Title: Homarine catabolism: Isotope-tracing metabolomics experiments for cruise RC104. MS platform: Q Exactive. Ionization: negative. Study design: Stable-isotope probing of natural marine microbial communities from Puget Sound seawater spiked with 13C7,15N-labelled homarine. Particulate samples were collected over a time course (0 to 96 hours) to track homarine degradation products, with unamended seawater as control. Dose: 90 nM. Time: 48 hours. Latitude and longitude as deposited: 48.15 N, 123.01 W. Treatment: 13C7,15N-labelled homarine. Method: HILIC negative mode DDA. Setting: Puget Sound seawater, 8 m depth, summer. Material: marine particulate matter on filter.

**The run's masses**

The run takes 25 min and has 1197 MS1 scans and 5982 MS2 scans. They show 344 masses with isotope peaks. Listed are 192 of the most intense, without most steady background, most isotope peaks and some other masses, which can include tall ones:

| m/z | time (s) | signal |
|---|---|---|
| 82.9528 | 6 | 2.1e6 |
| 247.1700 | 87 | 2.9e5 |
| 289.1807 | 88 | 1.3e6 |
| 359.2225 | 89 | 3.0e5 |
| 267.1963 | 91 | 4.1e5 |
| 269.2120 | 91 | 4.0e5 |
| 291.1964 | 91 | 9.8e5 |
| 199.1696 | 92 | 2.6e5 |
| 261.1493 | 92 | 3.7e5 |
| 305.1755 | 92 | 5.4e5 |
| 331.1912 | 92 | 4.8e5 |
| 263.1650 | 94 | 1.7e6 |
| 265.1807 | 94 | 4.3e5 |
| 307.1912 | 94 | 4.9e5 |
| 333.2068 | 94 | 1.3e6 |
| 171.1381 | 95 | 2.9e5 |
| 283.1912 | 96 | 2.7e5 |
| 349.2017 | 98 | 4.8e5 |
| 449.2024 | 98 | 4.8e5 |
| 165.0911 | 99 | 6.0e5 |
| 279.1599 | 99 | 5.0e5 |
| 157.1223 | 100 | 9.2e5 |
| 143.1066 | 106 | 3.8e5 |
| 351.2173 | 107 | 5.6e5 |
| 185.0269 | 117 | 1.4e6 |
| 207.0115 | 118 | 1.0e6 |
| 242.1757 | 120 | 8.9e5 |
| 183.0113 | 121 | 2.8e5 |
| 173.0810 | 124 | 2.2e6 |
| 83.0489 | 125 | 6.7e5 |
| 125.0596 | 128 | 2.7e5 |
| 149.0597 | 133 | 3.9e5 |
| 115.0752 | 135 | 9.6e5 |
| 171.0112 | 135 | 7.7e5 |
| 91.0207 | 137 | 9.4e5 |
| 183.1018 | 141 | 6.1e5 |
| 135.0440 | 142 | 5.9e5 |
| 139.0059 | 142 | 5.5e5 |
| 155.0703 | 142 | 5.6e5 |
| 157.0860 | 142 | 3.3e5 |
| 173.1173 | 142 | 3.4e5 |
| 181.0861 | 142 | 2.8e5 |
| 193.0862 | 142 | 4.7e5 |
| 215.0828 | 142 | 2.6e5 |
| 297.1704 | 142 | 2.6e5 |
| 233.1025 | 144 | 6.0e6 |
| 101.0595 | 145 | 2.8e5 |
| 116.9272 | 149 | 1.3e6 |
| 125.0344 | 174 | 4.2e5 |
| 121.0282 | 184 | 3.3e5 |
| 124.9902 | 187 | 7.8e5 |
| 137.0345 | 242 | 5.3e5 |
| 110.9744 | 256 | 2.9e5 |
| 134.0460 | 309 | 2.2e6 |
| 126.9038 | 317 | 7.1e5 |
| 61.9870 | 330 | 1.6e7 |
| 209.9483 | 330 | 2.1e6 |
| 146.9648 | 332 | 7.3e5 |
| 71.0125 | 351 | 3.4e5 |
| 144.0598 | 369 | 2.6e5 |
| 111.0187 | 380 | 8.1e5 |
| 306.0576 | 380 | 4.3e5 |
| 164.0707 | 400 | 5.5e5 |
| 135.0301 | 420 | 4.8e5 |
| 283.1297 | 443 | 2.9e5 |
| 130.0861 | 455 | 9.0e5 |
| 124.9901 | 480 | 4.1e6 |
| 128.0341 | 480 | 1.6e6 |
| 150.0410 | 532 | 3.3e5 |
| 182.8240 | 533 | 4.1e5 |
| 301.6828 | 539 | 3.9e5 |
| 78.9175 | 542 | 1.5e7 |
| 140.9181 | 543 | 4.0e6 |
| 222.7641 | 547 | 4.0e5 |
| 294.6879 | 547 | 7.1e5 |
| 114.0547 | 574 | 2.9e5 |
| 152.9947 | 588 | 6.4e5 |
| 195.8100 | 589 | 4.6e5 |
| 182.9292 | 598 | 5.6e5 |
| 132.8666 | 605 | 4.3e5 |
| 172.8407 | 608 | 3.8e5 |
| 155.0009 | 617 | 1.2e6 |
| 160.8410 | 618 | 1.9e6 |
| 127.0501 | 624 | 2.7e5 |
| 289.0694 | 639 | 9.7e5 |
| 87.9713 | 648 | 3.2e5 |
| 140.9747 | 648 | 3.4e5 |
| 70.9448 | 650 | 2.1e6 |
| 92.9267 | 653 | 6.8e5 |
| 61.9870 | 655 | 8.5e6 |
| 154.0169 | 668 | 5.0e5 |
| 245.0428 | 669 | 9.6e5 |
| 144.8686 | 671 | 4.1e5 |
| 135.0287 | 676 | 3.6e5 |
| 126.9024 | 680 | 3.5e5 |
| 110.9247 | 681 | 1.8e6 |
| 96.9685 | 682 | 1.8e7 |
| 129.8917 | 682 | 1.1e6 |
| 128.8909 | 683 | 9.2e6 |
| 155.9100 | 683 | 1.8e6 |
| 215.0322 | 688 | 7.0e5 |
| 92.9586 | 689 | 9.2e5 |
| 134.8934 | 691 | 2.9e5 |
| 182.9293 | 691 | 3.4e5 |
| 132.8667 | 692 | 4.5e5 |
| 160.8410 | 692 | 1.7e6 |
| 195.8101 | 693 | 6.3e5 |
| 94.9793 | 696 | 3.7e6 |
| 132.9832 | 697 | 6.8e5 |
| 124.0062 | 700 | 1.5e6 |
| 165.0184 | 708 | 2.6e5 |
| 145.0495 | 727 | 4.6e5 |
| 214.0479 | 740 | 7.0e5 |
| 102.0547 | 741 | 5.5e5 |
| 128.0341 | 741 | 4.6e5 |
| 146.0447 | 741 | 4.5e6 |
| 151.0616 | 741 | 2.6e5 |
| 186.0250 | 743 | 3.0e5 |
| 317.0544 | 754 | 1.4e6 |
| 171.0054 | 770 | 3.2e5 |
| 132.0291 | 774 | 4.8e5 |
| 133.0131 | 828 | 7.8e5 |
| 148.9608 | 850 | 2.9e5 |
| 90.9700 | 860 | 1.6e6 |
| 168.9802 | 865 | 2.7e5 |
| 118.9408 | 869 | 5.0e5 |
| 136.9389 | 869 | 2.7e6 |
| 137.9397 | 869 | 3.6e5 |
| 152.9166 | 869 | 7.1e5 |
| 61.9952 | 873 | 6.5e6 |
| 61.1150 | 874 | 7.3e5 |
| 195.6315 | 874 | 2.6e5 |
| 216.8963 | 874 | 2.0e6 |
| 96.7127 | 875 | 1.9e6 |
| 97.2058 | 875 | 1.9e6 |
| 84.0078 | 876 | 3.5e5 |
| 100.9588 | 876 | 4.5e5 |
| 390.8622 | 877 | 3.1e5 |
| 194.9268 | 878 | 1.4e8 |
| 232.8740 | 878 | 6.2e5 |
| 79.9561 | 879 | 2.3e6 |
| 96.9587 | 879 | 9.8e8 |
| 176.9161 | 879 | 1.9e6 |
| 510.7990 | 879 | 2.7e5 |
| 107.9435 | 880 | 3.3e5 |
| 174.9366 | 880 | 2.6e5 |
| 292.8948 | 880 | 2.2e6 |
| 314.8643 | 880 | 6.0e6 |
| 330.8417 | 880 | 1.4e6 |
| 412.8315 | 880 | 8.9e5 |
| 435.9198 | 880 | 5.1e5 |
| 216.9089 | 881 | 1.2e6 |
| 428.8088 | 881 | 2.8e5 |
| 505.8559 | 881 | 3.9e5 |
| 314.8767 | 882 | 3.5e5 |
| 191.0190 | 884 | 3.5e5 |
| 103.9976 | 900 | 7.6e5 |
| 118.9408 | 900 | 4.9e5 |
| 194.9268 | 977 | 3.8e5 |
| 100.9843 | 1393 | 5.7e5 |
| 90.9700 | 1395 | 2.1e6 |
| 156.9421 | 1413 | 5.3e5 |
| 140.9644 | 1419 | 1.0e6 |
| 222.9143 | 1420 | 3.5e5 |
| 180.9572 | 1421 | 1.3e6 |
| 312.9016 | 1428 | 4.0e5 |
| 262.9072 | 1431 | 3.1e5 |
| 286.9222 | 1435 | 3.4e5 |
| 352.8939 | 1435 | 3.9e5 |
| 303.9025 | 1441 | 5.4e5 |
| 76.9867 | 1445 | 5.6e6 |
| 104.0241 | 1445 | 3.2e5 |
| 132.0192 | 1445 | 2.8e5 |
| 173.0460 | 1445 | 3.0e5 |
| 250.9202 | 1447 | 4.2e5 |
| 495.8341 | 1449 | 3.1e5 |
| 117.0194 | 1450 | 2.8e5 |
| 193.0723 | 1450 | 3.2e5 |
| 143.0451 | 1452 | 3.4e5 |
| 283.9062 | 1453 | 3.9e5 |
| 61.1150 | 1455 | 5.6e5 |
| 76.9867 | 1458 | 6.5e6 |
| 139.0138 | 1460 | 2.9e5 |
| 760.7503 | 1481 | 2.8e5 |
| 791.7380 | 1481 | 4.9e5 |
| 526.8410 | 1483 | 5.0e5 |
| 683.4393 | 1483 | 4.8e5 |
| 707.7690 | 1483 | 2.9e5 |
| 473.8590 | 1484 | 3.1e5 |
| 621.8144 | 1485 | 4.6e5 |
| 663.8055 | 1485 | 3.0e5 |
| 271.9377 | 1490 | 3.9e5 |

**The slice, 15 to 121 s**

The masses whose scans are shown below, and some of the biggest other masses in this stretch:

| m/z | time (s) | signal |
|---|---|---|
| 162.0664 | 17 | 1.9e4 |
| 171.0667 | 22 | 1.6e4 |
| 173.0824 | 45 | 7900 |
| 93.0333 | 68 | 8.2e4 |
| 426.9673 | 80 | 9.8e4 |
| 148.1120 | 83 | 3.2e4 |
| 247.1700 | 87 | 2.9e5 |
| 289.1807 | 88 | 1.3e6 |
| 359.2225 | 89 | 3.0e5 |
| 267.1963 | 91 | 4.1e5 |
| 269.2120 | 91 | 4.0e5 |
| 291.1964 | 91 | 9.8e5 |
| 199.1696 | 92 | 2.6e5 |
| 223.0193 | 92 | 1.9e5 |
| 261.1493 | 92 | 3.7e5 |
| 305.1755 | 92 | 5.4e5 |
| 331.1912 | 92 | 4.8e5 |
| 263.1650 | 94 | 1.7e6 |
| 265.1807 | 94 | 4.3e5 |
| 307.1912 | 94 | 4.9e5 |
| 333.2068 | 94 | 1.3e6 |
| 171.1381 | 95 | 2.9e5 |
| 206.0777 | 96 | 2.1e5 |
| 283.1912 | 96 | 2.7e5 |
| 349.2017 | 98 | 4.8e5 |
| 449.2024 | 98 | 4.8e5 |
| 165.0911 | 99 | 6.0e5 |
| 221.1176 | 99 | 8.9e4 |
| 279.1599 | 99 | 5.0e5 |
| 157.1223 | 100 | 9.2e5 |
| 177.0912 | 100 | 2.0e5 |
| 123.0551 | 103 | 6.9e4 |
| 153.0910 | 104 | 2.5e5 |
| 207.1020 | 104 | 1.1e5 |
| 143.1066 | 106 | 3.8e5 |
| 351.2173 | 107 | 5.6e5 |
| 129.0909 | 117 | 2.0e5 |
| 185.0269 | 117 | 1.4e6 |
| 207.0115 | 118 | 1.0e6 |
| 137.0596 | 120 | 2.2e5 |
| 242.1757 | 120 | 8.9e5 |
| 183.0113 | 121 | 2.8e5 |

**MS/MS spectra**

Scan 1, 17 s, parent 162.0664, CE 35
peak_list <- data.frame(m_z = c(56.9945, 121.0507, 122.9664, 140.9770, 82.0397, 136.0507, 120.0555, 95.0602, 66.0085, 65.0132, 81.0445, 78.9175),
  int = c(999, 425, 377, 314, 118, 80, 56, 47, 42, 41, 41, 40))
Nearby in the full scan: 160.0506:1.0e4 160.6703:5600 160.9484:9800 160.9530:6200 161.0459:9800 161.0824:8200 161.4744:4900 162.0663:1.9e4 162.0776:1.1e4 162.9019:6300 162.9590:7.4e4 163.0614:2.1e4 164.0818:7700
Small ions: 121.0507 C5H5N4-, 120.0555 C6H6N3-, 82.0397 C3H4N3-.

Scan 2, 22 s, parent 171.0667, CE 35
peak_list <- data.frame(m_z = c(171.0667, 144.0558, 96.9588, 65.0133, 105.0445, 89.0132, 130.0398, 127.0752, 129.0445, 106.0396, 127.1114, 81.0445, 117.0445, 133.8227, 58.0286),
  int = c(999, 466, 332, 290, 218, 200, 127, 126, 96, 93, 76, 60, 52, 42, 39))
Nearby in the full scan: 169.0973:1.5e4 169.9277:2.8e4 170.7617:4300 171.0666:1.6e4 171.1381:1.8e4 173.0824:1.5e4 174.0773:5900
Ion formula C9H7N4-; adduct and structure open. Possibly formed in the source.
Peak formulas, by exact mass: 171.0667: C9H7N4- (precursor); 144.0558: C8H6N3-; 130.0398: C7H4N3-; 129.0445: C8H5N2-; 117.0445: C7H5N2-; 106.0396: C5H4N3-; 105.0445: C6H5N2-; 65.0133: C3HN2-

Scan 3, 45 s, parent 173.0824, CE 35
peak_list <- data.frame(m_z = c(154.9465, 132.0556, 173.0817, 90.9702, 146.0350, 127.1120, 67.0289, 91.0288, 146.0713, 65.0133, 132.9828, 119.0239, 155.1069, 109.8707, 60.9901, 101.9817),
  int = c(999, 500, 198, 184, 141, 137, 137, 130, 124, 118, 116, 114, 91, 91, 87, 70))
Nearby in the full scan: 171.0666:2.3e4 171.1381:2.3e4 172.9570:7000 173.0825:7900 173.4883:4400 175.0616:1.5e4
Small ions: 132.0556 C7H6N3-, 91.0288 C5H3N2-, 67.0289 C3H3N2-. The spectrum may be mixed.

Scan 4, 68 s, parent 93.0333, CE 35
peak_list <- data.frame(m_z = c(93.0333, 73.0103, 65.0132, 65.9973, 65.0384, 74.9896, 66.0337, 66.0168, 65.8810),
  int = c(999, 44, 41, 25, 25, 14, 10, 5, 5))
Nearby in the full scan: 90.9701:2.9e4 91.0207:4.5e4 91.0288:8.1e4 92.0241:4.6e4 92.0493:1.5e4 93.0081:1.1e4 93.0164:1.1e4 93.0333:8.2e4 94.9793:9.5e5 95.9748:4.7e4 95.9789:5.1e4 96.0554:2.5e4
Neutral losses: CO to 65.0384. Small ions: 65.0384 C5H5-.

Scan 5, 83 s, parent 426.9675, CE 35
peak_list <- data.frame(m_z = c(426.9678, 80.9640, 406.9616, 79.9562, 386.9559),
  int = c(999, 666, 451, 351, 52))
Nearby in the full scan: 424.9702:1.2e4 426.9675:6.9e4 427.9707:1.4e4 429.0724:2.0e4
Likely inorganic or metal-containing ion.

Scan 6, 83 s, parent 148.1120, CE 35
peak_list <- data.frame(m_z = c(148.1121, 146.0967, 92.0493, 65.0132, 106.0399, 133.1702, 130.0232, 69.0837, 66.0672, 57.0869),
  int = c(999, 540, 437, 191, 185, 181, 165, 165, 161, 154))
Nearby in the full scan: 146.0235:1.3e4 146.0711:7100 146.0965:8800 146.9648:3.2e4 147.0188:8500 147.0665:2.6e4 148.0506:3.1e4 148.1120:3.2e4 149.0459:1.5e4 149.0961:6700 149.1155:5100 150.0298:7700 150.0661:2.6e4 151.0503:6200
C10H14N-; most likely C10H15N as [M-H]-. No structure assigned.

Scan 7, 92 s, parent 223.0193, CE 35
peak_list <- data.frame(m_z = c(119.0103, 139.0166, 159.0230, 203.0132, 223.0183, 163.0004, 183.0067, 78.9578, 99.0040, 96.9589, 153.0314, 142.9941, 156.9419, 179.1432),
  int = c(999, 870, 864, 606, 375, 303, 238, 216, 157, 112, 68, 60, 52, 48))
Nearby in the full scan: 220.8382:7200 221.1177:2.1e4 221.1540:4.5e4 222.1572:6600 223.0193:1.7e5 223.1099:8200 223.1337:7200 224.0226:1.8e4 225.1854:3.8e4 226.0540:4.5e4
Tentative composition C6H5F6O2-.
Peak formulas, by exact mass: 223.0183: C6H5F6O2- (precursor); 159.0230: C5H4F5-; 153.0314: C6H5F4-; 139.0166: C5H3F4-; 119.0103: C5H2F3-; 99.0040: C5HF2-

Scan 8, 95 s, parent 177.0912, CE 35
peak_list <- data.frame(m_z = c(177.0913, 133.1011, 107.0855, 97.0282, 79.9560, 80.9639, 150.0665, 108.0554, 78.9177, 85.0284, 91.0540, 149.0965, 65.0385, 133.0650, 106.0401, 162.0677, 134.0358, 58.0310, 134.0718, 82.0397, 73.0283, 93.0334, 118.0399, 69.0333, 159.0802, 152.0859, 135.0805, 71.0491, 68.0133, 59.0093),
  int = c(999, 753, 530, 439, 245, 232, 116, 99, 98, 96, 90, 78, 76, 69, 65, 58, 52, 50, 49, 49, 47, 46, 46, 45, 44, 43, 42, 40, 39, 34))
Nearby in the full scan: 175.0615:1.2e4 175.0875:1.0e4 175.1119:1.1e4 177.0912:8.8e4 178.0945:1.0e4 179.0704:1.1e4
Tentative composition C11H13O2-.
Peak formulas, by exact mass: 177.0913: C11H13O2- (precursor); 159.0802: C11H11O-; 150.0665: C9H10O2-•; 149.0965: C10H13O-; 135.0805: C9H11O-; 133.1011: C10H13-; 133.0650: C9H9O-; 107.0855: C8H11-; 97.0282: C5H5O2-; 93.0334: C6H5O-; 91.0540: C7H7-; 85.0284: C4H5O2-; 73.0283: C3H5O2-; 71.0491: C4H7O-; 69.0333: C4H5O-; 65.0385: C5H5-

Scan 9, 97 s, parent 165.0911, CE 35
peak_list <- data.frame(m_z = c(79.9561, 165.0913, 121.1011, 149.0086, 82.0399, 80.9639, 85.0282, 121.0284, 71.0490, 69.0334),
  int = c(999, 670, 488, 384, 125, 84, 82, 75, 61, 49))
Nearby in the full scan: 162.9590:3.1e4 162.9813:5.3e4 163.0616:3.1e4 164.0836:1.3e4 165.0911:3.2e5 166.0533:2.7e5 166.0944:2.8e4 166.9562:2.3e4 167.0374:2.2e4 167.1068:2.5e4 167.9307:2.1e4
Neutral losses: CO2 to 121.1011. Small ions: 121.1011 C9H13-, 85.0282 C4H5O2-.

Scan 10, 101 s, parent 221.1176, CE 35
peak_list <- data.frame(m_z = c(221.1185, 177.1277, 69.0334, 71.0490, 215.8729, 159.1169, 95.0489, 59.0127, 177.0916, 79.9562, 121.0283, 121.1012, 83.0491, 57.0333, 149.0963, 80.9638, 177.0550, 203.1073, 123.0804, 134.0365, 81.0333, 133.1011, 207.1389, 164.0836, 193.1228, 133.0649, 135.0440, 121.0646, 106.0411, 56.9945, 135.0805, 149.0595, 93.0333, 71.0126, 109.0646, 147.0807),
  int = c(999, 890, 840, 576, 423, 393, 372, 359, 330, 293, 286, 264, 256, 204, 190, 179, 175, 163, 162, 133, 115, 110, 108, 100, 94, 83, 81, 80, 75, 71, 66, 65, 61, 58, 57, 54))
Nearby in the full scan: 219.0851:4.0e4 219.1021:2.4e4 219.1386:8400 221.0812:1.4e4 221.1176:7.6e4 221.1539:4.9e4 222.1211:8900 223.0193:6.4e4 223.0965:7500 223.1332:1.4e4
Ion formula C13H17O3-; adduct and structure open.
Peak formulas, by exact mass: 221.1185: C13H17O3- (precursor); 177.1277: C12H17O-; 177.0550: C10H9O3-; 164.0836: C10H12O2-•; 159.1169: C12H15-; 149.0963: C10H13O-; 149.0595: C9H9O2-; 147.0807: C10H11O-; 135.0805: C9H11O-; 135.0440: C8H7O2-; 134.0365: C8H6O2-•; 133.1011: C10H13-; 133.0649: C9H9O-; 123.0804: C8H11O-; 121.1012: C9H13-; 121.0646: C8H9O-; 121.0283: C7H5O2-; 109.0646: C7H9O-; 95.0489: C6H7O-; 93.0333: C6H5O-; 83.0491: C5H7O-; 81.0333: C5H5O-; 71.0490: C4H7O-; 71.0126: C3H3O2-; 69.0334: C4H5O-; 59.0127: C2H3O2-; 57.0333: C3H5O-

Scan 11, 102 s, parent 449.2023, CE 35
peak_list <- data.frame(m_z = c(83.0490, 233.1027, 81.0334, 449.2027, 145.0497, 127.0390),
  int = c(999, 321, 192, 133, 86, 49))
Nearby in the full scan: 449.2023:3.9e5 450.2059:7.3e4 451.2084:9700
C20H33O11-; most likely C20H34O11 as [M-H]-. No structure assigned.
Peak formulas, by exact mass: 449.2027: C20H33O11- (precursor); 145.0497: C6H9O4-; 127.0390: C6H7O3-; 83.0490: C5H7O-; 81.0334: C5H5O-
Ranked candidates for C20H34O11 [M-H]-: O=C(O)CCCCC(=O)OCCOCCOC(=O)CCCCC(=O)OCCOCCO (in silico) 0.16; O=C(O)CCCCC(=O)OCCOCCOCCOCCOC(=O)CCCCC(=O)O 0.03; other 0.81

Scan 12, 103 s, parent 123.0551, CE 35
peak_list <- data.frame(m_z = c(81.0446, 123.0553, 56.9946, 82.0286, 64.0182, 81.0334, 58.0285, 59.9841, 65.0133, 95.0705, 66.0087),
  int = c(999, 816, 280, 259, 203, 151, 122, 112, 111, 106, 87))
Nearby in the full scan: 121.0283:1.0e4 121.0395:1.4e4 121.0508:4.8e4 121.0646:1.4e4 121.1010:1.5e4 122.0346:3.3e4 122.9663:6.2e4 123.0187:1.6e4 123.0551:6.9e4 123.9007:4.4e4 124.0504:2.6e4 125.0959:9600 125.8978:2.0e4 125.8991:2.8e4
Neutral losses: C2H2O to 81.0446. Small ions: 82.0286 C4H4NO-, 81.0446 C4H5N2-, 64.0182 C4H2N-. The spectrum may be mixed.

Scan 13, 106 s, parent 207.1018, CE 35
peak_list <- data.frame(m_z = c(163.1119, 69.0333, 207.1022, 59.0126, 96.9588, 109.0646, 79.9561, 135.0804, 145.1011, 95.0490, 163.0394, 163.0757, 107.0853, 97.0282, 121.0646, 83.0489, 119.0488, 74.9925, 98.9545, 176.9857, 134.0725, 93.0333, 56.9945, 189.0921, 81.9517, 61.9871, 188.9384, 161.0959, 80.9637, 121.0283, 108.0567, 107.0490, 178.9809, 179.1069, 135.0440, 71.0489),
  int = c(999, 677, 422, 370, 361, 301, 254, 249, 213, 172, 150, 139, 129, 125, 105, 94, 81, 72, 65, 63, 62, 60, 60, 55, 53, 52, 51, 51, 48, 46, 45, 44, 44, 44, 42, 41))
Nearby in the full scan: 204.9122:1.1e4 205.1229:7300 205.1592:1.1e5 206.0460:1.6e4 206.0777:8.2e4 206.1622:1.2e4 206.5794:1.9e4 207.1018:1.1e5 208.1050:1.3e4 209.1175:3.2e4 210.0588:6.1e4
Tentative composition C12H15O3-. This ion alone may not settle the call.
Peak formulas, by exact mass: 207.1022: C12H15O3- (precursor); 179.1069: C11H15O2-; 163.1119: C11H15O-; 163.0757: C10H11O2-; 163.0394: C9H7O3-; 161.0959: C11H13O-; 145.1011: C11H13-; 135.0804: C9H11O-; 135.0440: C8H7O2-; 121.0646: C8H9O-; 121.0283: C7H5O2-; 119.0488: C8H7O-; 109.0646: C7H9O-; 107.0853: C8H11-; 107.0490: C7H7O-; 97.0282: C5H5O2-; 95.0490: C6H7O-; 93.0333: C6H5O-; 83.0489: C5H7O-; 71.0489: C4H7O-; 69.0333: C4H5O-; 59.0126: C2H3O2-

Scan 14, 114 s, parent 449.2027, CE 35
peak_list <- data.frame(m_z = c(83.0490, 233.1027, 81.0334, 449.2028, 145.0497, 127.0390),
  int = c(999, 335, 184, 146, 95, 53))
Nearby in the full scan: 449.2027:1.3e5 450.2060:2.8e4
C20H33O11-; most likely C20H34O11 as [M-H]-. No structure assigned.
Peak formulas, by exact mass: 449.2028: C20H33O11- (precursor); 145.0497: C6H9O4-; 127.0390: C6H7O3-; 83.0490: C5H7O-; 81.0334: C5H5O-
Ranked candidates for C20H34O11 [M-H]-: O=C(O)CCCCC(=O)OCCOCCOC(=O)CCCCC(=O)OCCOCCO (in silico) 0.16; O=C(O)CCCCC(=O)OCCOCCOCCOCCOC(=O)CCCCC(=O)O 0.03; other 0.81

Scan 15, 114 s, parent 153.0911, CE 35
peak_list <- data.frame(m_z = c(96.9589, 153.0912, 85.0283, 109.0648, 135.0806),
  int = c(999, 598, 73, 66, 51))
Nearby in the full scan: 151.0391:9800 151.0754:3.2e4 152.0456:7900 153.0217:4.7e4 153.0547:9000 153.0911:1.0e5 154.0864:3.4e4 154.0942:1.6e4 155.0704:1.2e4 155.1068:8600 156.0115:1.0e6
Small ions: 135.0806 C9H11O-, 109.0648 C7H9O-, 85.0283 C4H5O2-.

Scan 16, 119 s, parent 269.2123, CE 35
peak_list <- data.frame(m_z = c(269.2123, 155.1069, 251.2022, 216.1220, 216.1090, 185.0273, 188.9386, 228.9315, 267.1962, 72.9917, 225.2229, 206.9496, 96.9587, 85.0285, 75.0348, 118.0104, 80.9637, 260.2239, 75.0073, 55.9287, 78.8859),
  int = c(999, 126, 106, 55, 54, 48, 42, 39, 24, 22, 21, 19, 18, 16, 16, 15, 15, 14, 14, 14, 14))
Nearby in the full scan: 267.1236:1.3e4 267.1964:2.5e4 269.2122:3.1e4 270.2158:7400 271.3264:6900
Small ions: 155.1069 C9H15O2-, 85.0285 C4H5O2-, 72.9917 C2HO3-.

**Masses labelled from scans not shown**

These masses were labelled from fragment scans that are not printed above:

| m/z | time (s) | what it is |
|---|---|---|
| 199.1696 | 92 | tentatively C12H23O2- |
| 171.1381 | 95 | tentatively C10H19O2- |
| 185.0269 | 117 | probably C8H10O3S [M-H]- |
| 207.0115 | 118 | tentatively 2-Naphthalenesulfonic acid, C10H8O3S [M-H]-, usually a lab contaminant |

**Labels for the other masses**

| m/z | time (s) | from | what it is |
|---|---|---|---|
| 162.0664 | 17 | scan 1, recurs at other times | unassigned (perhaps background, or a peak's tail) |
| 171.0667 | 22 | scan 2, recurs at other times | probably C9H7N4- (perhaps background, or a peak's tail) |
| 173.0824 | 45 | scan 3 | unassigned |
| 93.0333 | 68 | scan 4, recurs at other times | unassigned (perhaps background, or a peak's tail) |
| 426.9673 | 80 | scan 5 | probably an inorganic or metal-containing ion |
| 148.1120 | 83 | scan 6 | probably C10H15N [M-H]- |
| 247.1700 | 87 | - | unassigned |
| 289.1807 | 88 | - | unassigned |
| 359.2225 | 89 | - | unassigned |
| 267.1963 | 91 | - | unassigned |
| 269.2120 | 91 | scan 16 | unassigned |
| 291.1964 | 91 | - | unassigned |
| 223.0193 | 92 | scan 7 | tentatively C6H5F6O2- |
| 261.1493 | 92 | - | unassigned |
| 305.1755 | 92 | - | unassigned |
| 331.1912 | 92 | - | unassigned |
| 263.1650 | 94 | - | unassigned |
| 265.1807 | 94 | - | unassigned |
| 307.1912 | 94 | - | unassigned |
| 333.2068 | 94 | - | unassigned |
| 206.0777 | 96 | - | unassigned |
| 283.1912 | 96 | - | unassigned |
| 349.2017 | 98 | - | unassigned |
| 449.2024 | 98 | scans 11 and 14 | probably C20H34O11 [M-H]- |
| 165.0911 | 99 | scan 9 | unassigned |
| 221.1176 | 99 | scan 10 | C13H17O3- |
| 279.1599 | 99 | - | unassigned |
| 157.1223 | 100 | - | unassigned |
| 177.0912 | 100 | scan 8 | tentatively C11H13O2- |
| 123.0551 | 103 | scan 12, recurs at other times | unassigned (perhaps background, or a peak's tail) |
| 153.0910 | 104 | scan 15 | unassigned |
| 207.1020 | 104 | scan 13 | tentatively C12H15O3- |
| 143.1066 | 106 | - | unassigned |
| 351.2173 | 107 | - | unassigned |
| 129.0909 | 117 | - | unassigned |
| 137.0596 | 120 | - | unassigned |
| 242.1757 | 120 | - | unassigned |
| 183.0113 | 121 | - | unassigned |